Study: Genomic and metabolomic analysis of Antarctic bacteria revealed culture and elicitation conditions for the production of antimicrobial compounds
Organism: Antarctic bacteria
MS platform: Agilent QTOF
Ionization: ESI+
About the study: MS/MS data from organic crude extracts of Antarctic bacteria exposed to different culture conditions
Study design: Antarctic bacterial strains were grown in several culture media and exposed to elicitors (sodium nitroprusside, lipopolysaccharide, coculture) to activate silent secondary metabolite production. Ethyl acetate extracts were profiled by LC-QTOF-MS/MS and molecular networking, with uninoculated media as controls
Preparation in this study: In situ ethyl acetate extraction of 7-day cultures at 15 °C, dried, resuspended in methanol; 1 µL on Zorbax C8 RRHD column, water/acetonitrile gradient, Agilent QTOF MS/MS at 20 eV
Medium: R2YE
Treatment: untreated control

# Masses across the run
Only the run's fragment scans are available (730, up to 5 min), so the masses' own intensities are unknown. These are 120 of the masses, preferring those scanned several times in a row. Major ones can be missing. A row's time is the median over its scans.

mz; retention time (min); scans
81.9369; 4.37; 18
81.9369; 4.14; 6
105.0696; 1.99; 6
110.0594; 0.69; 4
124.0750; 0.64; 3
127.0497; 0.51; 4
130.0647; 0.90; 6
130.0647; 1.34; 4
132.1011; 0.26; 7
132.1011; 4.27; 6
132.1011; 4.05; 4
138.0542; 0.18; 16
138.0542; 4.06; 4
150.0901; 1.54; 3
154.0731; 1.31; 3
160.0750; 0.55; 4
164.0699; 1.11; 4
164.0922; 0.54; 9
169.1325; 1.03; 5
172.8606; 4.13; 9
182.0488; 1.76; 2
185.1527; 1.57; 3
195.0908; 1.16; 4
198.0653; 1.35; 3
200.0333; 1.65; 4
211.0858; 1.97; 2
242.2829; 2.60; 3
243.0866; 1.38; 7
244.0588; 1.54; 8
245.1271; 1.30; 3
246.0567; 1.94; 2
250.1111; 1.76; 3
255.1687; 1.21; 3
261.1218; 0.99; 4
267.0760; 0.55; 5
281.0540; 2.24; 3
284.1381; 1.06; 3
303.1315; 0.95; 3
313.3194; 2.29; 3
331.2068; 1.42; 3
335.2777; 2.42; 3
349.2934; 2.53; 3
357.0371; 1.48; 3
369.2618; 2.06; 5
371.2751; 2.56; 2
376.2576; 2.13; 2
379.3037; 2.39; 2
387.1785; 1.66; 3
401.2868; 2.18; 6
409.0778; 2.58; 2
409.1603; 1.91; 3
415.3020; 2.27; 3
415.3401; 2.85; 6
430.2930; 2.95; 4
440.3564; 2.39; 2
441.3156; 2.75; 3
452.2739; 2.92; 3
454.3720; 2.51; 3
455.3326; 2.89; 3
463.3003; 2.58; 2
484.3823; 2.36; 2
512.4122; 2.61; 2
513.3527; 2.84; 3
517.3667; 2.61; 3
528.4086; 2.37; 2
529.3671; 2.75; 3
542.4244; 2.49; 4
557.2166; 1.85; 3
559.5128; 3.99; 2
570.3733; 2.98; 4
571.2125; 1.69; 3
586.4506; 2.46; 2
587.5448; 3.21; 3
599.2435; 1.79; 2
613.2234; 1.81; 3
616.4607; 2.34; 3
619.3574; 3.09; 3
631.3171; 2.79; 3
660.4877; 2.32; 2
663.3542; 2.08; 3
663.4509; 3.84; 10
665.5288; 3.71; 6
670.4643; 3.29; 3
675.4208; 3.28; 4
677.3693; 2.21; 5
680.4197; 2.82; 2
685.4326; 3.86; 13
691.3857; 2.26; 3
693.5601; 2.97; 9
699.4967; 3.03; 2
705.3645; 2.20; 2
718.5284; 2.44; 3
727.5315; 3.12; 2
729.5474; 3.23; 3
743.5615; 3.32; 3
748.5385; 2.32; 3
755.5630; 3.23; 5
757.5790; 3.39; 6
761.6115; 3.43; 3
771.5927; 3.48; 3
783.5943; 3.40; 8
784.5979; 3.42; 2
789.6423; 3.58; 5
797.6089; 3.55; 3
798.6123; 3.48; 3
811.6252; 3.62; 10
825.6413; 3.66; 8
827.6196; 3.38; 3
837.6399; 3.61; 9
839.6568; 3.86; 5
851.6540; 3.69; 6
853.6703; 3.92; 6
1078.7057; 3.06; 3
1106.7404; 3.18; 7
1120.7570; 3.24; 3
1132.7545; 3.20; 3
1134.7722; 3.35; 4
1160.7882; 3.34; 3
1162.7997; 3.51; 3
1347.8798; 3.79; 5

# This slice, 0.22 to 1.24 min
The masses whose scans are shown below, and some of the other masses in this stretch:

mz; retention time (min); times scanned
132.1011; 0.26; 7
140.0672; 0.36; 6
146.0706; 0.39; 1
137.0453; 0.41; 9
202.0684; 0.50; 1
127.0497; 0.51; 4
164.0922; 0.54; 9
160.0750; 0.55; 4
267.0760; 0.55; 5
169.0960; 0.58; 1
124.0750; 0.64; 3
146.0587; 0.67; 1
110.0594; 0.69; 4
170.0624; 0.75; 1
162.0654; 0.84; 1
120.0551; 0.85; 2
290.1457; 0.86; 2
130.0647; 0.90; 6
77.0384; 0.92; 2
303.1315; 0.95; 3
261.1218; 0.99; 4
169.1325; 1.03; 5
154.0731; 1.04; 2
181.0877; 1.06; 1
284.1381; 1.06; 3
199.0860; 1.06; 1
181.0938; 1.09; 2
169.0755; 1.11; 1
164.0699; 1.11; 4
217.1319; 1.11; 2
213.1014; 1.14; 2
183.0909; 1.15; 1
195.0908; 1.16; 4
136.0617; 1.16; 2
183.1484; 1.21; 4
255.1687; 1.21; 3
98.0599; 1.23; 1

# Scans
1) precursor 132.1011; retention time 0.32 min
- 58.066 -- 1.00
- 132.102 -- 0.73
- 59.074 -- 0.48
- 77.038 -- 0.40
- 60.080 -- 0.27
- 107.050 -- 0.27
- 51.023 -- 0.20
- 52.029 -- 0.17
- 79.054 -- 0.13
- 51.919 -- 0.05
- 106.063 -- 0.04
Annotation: C6H14NO2+; most likely C6H13NO2 as [M+H]+. No structure assigned. Confidence 0.88.
Annotated peaks:
51.023 C4H3+
58.066 C3H8N+ loss of C3H6O2
60.080 C3H10N+ loss of C3H4O2
79.054 C6H7+ loss of 2 H2O + NH3
132.102 precursor
Candidates for C6H13NO2 [M+H]+, with the chance of each:
0.54 Beta-alanine betaine, C[N+](C)(C)CCC(=O)[O-]
0.46 other

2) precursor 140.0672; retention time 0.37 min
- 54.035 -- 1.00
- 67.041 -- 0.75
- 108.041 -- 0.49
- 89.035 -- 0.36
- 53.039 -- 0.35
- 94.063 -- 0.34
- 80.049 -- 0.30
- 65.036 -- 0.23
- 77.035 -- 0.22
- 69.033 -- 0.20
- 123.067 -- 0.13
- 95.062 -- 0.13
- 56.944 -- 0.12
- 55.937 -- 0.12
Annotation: C5H11NNaO2+; most likely C5H11NO2 as [M+Na]+. No structure assigned. Another ion of the same compound would help confirm this. Confidence 0.84.
Annotated peaks:
53.039 C4H5+
54.035 C3H4N+
69.033 C4H5O+
80.049 C5H6N+
94.063 C4H9NNa+ loss of CH2O2
108.041 C4H7NNaO+ loss of CH4O

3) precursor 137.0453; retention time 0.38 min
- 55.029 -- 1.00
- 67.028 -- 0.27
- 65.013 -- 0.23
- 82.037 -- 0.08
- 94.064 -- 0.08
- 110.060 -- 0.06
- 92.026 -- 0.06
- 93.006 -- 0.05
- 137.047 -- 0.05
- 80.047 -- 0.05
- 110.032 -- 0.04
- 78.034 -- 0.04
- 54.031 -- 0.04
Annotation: Likely Hypoxanthine, Oc1ncnc2nc[nH]c12 (C5H4N4O, [M+H]+). Confidence 0.72. Class: Imidazopyrimidines.
Annotated peaks:
55.029 C2H3N2+ loss of C3H2N2O
65.013 C3HN2+ loss of C2H4N2O
67.028 C3H3N2+ loss of C2H2N2O
92.026 C4H2N3+ loss of CH3NO
137.047 precursor
Candidates for C5H4N4O [M+H]+, with the chance of each:
0.72 Hypoxanthine, Oc1ncnc2nc[nH]c12
0.07 Allopurinol, Oc1ncnc2n[nH]cc12
0.21 other

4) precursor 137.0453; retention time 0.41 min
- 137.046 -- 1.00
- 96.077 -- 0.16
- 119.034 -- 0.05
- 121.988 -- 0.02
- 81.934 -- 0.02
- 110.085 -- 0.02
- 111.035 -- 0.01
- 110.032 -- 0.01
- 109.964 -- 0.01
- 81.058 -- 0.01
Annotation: Best ion formula, uncertain: C5H5N4O+.

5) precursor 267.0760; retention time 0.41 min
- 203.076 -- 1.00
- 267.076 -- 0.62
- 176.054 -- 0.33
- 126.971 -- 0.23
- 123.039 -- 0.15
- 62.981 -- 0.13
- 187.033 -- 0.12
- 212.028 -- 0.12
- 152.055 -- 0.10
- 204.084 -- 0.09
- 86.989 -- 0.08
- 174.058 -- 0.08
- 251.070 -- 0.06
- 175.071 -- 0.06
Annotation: Best ion formula, uncertain: C10H16N2NaO3S+. A better scan would help confirm this.

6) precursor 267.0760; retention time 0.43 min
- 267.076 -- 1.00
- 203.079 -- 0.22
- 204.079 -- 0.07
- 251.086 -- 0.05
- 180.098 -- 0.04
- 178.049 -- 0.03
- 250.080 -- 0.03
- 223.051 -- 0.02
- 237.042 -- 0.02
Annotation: Best ion formula, uncertain: C10H16N2NaO3S+. A better scan would help confirm this. Confidence 0.69.
Annotated peaks:
180.098 C8H15NNaO2+ loss of C2HNOS
203.079 C9H12N2NaO2+ loss of CH4OS
267.076 precursor
Candidates for C10H16N2O3S [M+Na]+, with the chance of each:
0.26 Cyclo(L-Pro-OMet), C[S+]([O-])CCC1NC(=O)C2CCCN2C1=O
0.74 other

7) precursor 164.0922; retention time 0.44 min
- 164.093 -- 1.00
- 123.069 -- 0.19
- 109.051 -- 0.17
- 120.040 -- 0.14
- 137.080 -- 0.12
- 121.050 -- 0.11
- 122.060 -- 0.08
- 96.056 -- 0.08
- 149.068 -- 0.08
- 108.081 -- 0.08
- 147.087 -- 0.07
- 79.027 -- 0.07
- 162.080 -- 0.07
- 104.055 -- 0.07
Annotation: The ion is C7H10N5+.

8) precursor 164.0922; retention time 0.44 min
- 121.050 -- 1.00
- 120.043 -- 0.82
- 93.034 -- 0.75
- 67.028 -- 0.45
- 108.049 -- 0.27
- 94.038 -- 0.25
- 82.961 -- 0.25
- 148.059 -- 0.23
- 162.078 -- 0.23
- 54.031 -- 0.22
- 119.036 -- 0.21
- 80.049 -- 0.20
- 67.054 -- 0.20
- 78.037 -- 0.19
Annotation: [M+H]+ of C7H9N5; best candidate, uncertain: 6-dimethylaminopurine, CN(C)c1ncnc2nc[nH]c12. Confidence 0.58. Class: Imidazopyrimidines.
Annotated peaks:
67.028 C3H3N2+ loss of C4H7N3
80.049 C5H6N+ loss of C2H4N4
119.036 C5H3N4+ loss of C2H7N
121.050 C5H5N4+ loss of C2H5N
Candidates for C7H9N5 [M+H]+, with the chance of each:
0.58 6-dimethylaminopurine, CN(C)c1ncnc2nc[nH]c12
0.04 N,N-dimethyl-1H-imidazo[4,5-d]pyridazin-4-amine, CN(C)c1nncc2[nH]cnc12
0.38 other

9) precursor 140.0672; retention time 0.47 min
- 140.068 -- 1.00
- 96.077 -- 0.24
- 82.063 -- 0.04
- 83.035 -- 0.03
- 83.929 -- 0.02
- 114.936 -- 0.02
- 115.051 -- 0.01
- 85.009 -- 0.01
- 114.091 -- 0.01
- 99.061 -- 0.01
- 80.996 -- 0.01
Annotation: Best ion formula, uncertain: C5H11NNaO2+. Confidence 0.73.
Annotated peaks:
82.063 C3H9NNa+ loss of C2H2O2
96.077 C4H11NNa+ loss of CO2
140.068 precursor

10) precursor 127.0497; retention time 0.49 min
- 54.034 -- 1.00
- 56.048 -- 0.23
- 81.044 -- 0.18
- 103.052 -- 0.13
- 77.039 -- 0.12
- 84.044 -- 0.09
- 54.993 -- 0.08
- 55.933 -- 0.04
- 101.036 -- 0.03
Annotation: [M+H]+ of C5H6N2O2; best candidate, uncertain: Thymine, Cc1cnc(O)nc1O. Confidence 0.50.
Annotated peaks:
54.034 C3H4N+ loss of C2H3NO2
56.048 C3H6N+ loss of C2HNO2
81.044 C4H5N2+ loss of CH2O2
84.044 C4H6NO+ loss of HNCO
Candidates for C5H6N2O2 [M+H]+, with the chance of each:
0.50 Thymine, Cc1cnc(O)nc1O
0.04 2,5-dihydropyrimidine-4-carboxylic acid, O=C(O)C1=NCN=CC1
0.46 other

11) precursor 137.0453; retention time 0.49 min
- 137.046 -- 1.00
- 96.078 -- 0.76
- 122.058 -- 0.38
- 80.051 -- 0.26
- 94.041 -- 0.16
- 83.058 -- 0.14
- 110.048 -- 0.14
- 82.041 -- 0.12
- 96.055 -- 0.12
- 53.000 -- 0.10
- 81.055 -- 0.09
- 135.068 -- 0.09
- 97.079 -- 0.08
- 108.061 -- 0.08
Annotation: The ion is C5H5N4O+. A better scan would help confirm this.

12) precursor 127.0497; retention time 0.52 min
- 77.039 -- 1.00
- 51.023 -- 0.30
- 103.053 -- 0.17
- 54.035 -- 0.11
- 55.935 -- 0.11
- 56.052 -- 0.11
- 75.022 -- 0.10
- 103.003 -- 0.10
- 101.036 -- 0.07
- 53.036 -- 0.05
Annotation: C5H7N2O2+; most likely C5H6N2O2 as [M+H]+. No structure assigned. Much of the strong signal is not assigned to this ion.

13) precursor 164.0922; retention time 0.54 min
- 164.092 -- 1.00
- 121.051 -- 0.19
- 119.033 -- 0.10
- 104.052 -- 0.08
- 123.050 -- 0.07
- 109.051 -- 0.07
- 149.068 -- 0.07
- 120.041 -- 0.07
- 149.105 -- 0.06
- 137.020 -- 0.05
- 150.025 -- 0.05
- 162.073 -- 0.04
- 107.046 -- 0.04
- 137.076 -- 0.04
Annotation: [M+H]+ of C7H9N5; best candidate, uncertain: 6-dimethylaminopurine, CN(C)c1ncnc2nc[nH]c12.

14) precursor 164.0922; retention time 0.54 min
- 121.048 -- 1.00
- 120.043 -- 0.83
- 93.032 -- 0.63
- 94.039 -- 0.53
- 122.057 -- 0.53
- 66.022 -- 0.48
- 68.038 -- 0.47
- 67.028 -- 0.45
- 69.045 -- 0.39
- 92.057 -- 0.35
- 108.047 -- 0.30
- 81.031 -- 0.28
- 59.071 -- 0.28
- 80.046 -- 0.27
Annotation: The ion is C7H10N5+. Confidence 0.99. Class: Imidazopyrimidines.
Annotated peaks:
67.028 C3H3N2+ loss of C4H7N3
69.045 C3H5N2+ loss of C4H5N3
94.039 C4H4N3+ loss of C3H6N2

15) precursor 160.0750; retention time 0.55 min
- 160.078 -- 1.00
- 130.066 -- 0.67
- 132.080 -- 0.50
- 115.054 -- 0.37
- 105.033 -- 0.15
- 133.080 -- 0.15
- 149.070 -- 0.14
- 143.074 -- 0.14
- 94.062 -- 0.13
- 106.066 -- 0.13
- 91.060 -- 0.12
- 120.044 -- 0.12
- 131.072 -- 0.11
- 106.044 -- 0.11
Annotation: Precursor loses CO to 132.080, CH3NO to 115.054. Formula candidates: C10H10NO+ 0.92. Assuming C10H10NO+: assigned ions: 132.080 C9H10N+, 130.066 C9H8N+, 120.044 C7H6NO+, 115.054 C9H7+, 106.066 C7H8N+, 105.033 C7H5O+. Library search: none.

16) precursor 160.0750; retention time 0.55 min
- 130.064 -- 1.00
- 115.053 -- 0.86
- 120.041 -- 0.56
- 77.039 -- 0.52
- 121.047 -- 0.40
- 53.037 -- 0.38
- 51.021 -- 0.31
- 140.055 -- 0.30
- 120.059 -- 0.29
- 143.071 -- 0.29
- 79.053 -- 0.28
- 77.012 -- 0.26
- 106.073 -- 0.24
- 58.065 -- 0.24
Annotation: C10H10NO+; most likely C10H9NO as [M+H]+. No structure assigned. Much of the strong signal is not assigned to this ion.

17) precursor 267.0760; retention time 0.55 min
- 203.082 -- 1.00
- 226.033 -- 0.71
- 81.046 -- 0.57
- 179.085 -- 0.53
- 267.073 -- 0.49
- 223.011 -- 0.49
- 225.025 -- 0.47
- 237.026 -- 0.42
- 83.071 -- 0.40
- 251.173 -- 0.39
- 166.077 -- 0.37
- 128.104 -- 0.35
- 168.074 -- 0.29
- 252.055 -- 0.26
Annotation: Best ion formula, uncertain: C10H16N2NaO3S+. A better scan would help confirm this.

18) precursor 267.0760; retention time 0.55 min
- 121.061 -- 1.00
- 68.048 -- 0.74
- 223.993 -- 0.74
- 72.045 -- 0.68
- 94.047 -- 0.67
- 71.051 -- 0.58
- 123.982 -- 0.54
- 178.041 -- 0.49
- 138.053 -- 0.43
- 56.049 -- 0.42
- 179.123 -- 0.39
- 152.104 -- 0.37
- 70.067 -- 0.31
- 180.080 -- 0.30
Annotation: Best ion formula, uncertain: C10H16N2NaO3S+. A better scan would help confirm this. Confidence 0.69.
Annotated peaks:
56.049 C3H6N+
72.045 C3H6NO+ loss of C7H10NNaO2S
123.982 C3H3NNaOS+ loss of C7H13NO2
138.053 C5H9NNaO2+ loss of C5H7NOS
152.104 C7H15NNaO+ loss of C3HNO2S
180.080 C8H15NNaS+ loss of C2HNO3
Candidates for C10H16N2O3S [M+Na]+, with the chance of each:
0.26 Cyclo(L-Pro-OMet), C[S+]([O-])CCC1NC(=O)C2CCCN2C1=O
0.74 other

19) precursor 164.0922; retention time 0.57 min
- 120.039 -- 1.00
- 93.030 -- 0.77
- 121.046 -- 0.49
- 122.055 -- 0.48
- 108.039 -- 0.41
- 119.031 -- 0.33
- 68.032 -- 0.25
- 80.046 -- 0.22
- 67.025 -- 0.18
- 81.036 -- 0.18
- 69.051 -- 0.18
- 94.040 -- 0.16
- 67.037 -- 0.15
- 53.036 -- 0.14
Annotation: The ion is C7H10N5+. Much of the strong signal is not assigned to this ion.

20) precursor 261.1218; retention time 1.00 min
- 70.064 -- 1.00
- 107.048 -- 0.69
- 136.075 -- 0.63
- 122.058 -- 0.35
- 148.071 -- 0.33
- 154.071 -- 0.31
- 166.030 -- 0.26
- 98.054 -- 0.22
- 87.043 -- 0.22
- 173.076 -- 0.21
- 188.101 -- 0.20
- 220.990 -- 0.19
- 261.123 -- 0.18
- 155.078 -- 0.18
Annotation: Tentatively cyclo(tyrosyl-prolyl), O=C1NC(Cc2ccc(O)cc2)C(=O)N2CCCC12 or a related isomer (C14H16N2O3, [M+H]+).

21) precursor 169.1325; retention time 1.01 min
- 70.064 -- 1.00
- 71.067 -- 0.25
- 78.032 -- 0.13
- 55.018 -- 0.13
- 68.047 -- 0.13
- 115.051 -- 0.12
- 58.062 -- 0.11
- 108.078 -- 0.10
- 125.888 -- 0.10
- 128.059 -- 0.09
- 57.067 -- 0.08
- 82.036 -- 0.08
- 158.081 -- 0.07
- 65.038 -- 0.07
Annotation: Best ion formula, uncertain: C9H17N2O+. Confidence 0.59.
Annotated peaks:
55.018 C3H3O+ loss of C6H14N2
65.038 C5H5+ loss of C4H12N2O
70.064 C4H8N+ loss of C5H9NO

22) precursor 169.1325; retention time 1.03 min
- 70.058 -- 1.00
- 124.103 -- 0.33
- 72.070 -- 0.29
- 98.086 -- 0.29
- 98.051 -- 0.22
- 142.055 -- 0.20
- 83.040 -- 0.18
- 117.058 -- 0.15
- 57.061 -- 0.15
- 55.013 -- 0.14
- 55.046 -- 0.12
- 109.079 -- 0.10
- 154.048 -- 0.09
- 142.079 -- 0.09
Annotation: Best ion formula, uncertain: C9H17N2O+. A better scan would help confirm this. Much of the strong signal is not assigned to this ion.

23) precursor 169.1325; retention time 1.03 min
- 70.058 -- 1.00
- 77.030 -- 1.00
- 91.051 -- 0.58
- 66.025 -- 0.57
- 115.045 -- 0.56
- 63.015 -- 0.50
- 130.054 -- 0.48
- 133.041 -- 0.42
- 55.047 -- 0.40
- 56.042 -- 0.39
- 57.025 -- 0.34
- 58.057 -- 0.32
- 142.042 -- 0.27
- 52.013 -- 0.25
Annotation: Best ion formula, uncertain: C9H17N2O+. A better scan would help confirm this. Much of the strong signal is not assigned to this ion.

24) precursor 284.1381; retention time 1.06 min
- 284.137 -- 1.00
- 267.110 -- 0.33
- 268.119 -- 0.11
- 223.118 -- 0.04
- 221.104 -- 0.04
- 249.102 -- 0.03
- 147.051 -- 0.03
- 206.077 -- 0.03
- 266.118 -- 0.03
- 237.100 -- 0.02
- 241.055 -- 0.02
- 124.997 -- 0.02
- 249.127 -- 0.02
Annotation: C16H18N3O2+; most likely C16H17N3O2 as [M+H]+. No structure assigned. Confidence 0.70.
Annotated peaks:
237.100 C15H13N2O+ loss of CH5NO
249.102 C16H13N2O+ loss of H2O + NH3
267.110 C16H15N2O2+ loss of NH3
284.137 precursor

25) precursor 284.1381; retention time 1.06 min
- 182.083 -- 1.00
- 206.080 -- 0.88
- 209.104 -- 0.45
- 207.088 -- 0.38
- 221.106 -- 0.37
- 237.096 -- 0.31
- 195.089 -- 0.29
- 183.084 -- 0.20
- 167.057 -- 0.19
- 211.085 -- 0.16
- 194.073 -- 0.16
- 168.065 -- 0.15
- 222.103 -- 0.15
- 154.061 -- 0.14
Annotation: Best ion formula, uncertain: C16H18N3O2+. Much of the strong signal is not assigned to this ion.

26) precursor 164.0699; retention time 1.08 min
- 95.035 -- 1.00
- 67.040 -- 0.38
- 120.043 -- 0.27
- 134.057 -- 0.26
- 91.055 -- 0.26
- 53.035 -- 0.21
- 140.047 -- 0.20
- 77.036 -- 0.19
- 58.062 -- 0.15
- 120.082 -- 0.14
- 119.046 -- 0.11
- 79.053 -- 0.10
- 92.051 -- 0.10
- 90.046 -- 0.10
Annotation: C9H10NO2+; most likely C9H9NO2 as [M+H]+. No structure assigned.

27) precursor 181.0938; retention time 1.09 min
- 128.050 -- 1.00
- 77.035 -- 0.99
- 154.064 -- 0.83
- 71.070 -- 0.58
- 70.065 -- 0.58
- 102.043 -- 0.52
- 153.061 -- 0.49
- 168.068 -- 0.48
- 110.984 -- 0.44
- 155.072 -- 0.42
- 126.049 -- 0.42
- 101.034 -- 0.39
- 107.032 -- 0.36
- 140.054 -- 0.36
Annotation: By mass alone: 107.032 C3H7O4+, 70.065 C4H8N+. Possible markers: 70.065 (proline immonium). Formula: undetermined. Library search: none.

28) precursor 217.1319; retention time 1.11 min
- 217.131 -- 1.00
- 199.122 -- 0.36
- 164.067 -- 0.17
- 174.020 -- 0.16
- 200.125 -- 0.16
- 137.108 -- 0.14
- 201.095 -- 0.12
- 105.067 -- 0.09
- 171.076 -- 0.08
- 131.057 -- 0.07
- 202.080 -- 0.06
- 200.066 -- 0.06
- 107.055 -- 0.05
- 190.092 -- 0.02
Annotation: Best ion formula, uncertain: C11H18N2NaO+. Another ion of the same compound would help confirm this.

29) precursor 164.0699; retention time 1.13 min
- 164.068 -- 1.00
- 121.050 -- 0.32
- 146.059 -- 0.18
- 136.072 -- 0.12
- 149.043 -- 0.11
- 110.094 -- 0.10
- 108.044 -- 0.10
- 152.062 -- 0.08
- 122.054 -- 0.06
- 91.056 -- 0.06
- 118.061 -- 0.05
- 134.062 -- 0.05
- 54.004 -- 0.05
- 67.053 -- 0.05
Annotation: The ion is C9H10NO2+.

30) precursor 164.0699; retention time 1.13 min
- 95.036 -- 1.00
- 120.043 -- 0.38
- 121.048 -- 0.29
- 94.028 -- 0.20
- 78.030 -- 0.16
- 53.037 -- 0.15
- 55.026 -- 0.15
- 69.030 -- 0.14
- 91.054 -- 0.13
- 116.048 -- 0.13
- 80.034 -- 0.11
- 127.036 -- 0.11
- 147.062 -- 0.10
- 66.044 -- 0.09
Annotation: C9H10NO2+; most likely C9H9NO2 as [M+H]+. No structure assigned. Confidence 0.86.
Annotated peaks:
53.037 C4H5+ loss of C5H5NO2
91.054 C7H7+ loss of C2H3NO2
94.028 C5H4NO+ loss of C4H6O
116.048 C8H6N+ loss of CH4O2
120.043 C7H6NO+ loss of C2H4O
Candidates, with the chance of each:
0.07 Adrenalone, CNCC(=O)c1ccc(O)c(O)c1 as [M+H-H2O]+
0.04 3-(2-aminophenyl)-3-oxopropanal, Nc1ccccc1C(=O)CC=O as [M+H]+
0.89 other

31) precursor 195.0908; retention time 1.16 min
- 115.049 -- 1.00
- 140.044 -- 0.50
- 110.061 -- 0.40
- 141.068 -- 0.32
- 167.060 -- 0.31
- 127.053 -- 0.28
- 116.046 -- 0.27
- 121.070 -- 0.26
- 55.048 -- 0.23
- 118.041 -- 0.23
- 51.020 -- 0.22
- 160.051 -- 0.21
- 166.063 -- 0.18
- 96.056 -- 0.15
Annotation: Best ion formula, uncertain: C13H11N2+. Much of the strong signal is not assigned to this ion.

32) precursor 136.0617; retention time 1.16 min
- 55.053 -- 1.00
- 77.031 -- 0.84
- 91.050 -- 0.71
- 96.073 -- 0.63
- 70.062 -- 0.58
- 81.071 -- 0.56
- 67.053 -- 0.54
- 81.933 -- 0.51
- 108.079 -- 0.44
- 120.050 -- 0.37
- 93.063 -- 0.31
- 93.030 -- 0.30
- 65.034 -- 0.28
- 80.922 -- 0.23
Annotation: By mass alone: 55.053 C4H7+. Formula: undetermined. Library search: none.

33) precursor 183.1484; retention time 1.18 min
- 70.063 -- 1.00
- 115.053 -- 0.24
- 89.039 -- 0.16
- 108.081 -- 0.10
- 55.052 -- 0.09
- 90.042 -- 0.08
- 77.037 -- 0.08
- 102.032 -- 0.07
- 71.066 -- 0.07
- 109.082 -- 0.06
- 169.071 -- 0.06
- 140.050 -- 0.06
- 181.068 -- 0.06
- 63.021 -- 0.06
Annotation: Best ion formula, uncertain: C10H19N2O+. Much of the strong signal is not assigned to this ion.

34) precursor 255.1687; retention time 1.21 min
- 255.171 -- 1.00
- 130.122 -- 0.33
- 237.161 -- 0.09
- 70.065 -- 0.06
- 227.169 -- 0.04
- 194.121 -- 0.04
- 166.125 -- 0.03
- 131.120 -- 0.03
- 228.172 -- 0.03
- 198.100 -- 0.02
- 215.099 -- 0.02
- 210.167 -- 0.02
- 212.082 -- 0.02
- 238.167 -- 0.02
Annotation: Formula candidates: C13H23N2O3+ 0.89. Top candidate: [M+H]+ of C13H22N2O3. Assuming C13H23N2O3+: assigned product ions: 237.161 C13H21N2O2+, 130.122 C7H16NO+, 70.065 C4H8N+. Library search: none.

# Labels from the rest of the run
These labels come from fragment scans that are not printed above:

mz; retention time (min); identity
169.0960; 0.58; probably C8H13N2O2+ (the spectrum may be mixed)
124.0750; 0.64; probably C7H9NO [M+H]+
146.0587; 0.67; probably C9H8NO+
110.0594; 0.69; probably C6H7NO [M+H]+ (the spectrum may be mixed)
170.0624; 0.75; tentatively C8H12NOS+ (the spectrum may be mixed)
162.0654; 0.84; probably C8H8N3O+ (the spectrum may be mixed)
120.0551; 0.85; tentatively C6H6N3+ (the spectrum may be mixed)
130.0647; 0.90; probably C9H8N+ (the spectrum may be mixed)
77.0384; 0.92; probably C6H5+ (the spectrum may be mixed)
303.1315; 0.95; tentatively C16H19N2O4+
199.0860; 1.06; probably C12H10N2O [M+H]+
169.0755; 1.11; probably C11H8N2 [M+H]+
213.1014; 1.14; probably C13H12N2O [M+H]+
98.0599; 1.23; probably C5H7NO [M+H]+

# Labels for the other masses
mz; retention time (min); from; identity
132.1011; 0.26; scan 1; probably C6H13NO2 [M+H]+
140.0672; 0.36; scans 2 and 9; probably C5H11NO2 [M+Na]+
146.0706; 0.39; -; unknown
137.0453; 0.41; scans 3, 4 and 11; likely Hypoxanthine, C5H4N4O [M+H]+
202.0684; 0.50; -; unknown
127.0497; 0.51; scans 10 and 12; tentatively Thymine, C5H6N2O2 [M+H]+
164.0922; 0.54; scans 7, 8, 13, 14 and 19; tentatively 6-dimethylaminopurine, C7H9N5 [M+H]+
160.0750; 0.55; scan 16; probably C10H9NO [M+H]+ (the spectrum may be mixed)
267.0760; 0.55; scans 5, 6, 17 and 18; tentatively C10H16N2NaO3S+
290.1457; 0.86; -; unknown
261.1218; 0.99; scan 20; tentatively cyclo(tyrosyl-prolyl) or an isomer, C14H16N2O3 [M+H]+
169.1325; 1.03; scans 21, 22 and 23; tentatively C9H17N2O+
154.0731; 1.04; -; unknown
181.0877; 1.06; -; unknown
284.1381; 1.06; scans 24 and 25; probably C16H17N3O2 [M+H]+
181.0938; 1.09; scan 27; unknown
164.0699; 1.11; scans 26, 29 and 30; probably C9H9NO2 [M+H]+
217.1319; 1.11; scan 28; tentatively C11H18N2NaO+
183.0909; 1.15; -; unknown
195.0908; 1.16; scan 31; tentatively C13H11N2+ (the spectrum may be mixed)
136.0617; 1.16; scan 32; unknown
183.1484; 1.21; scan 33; tentatively C10H19N2O+ (the spectrum may be mixed)
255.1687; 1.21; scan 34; unknown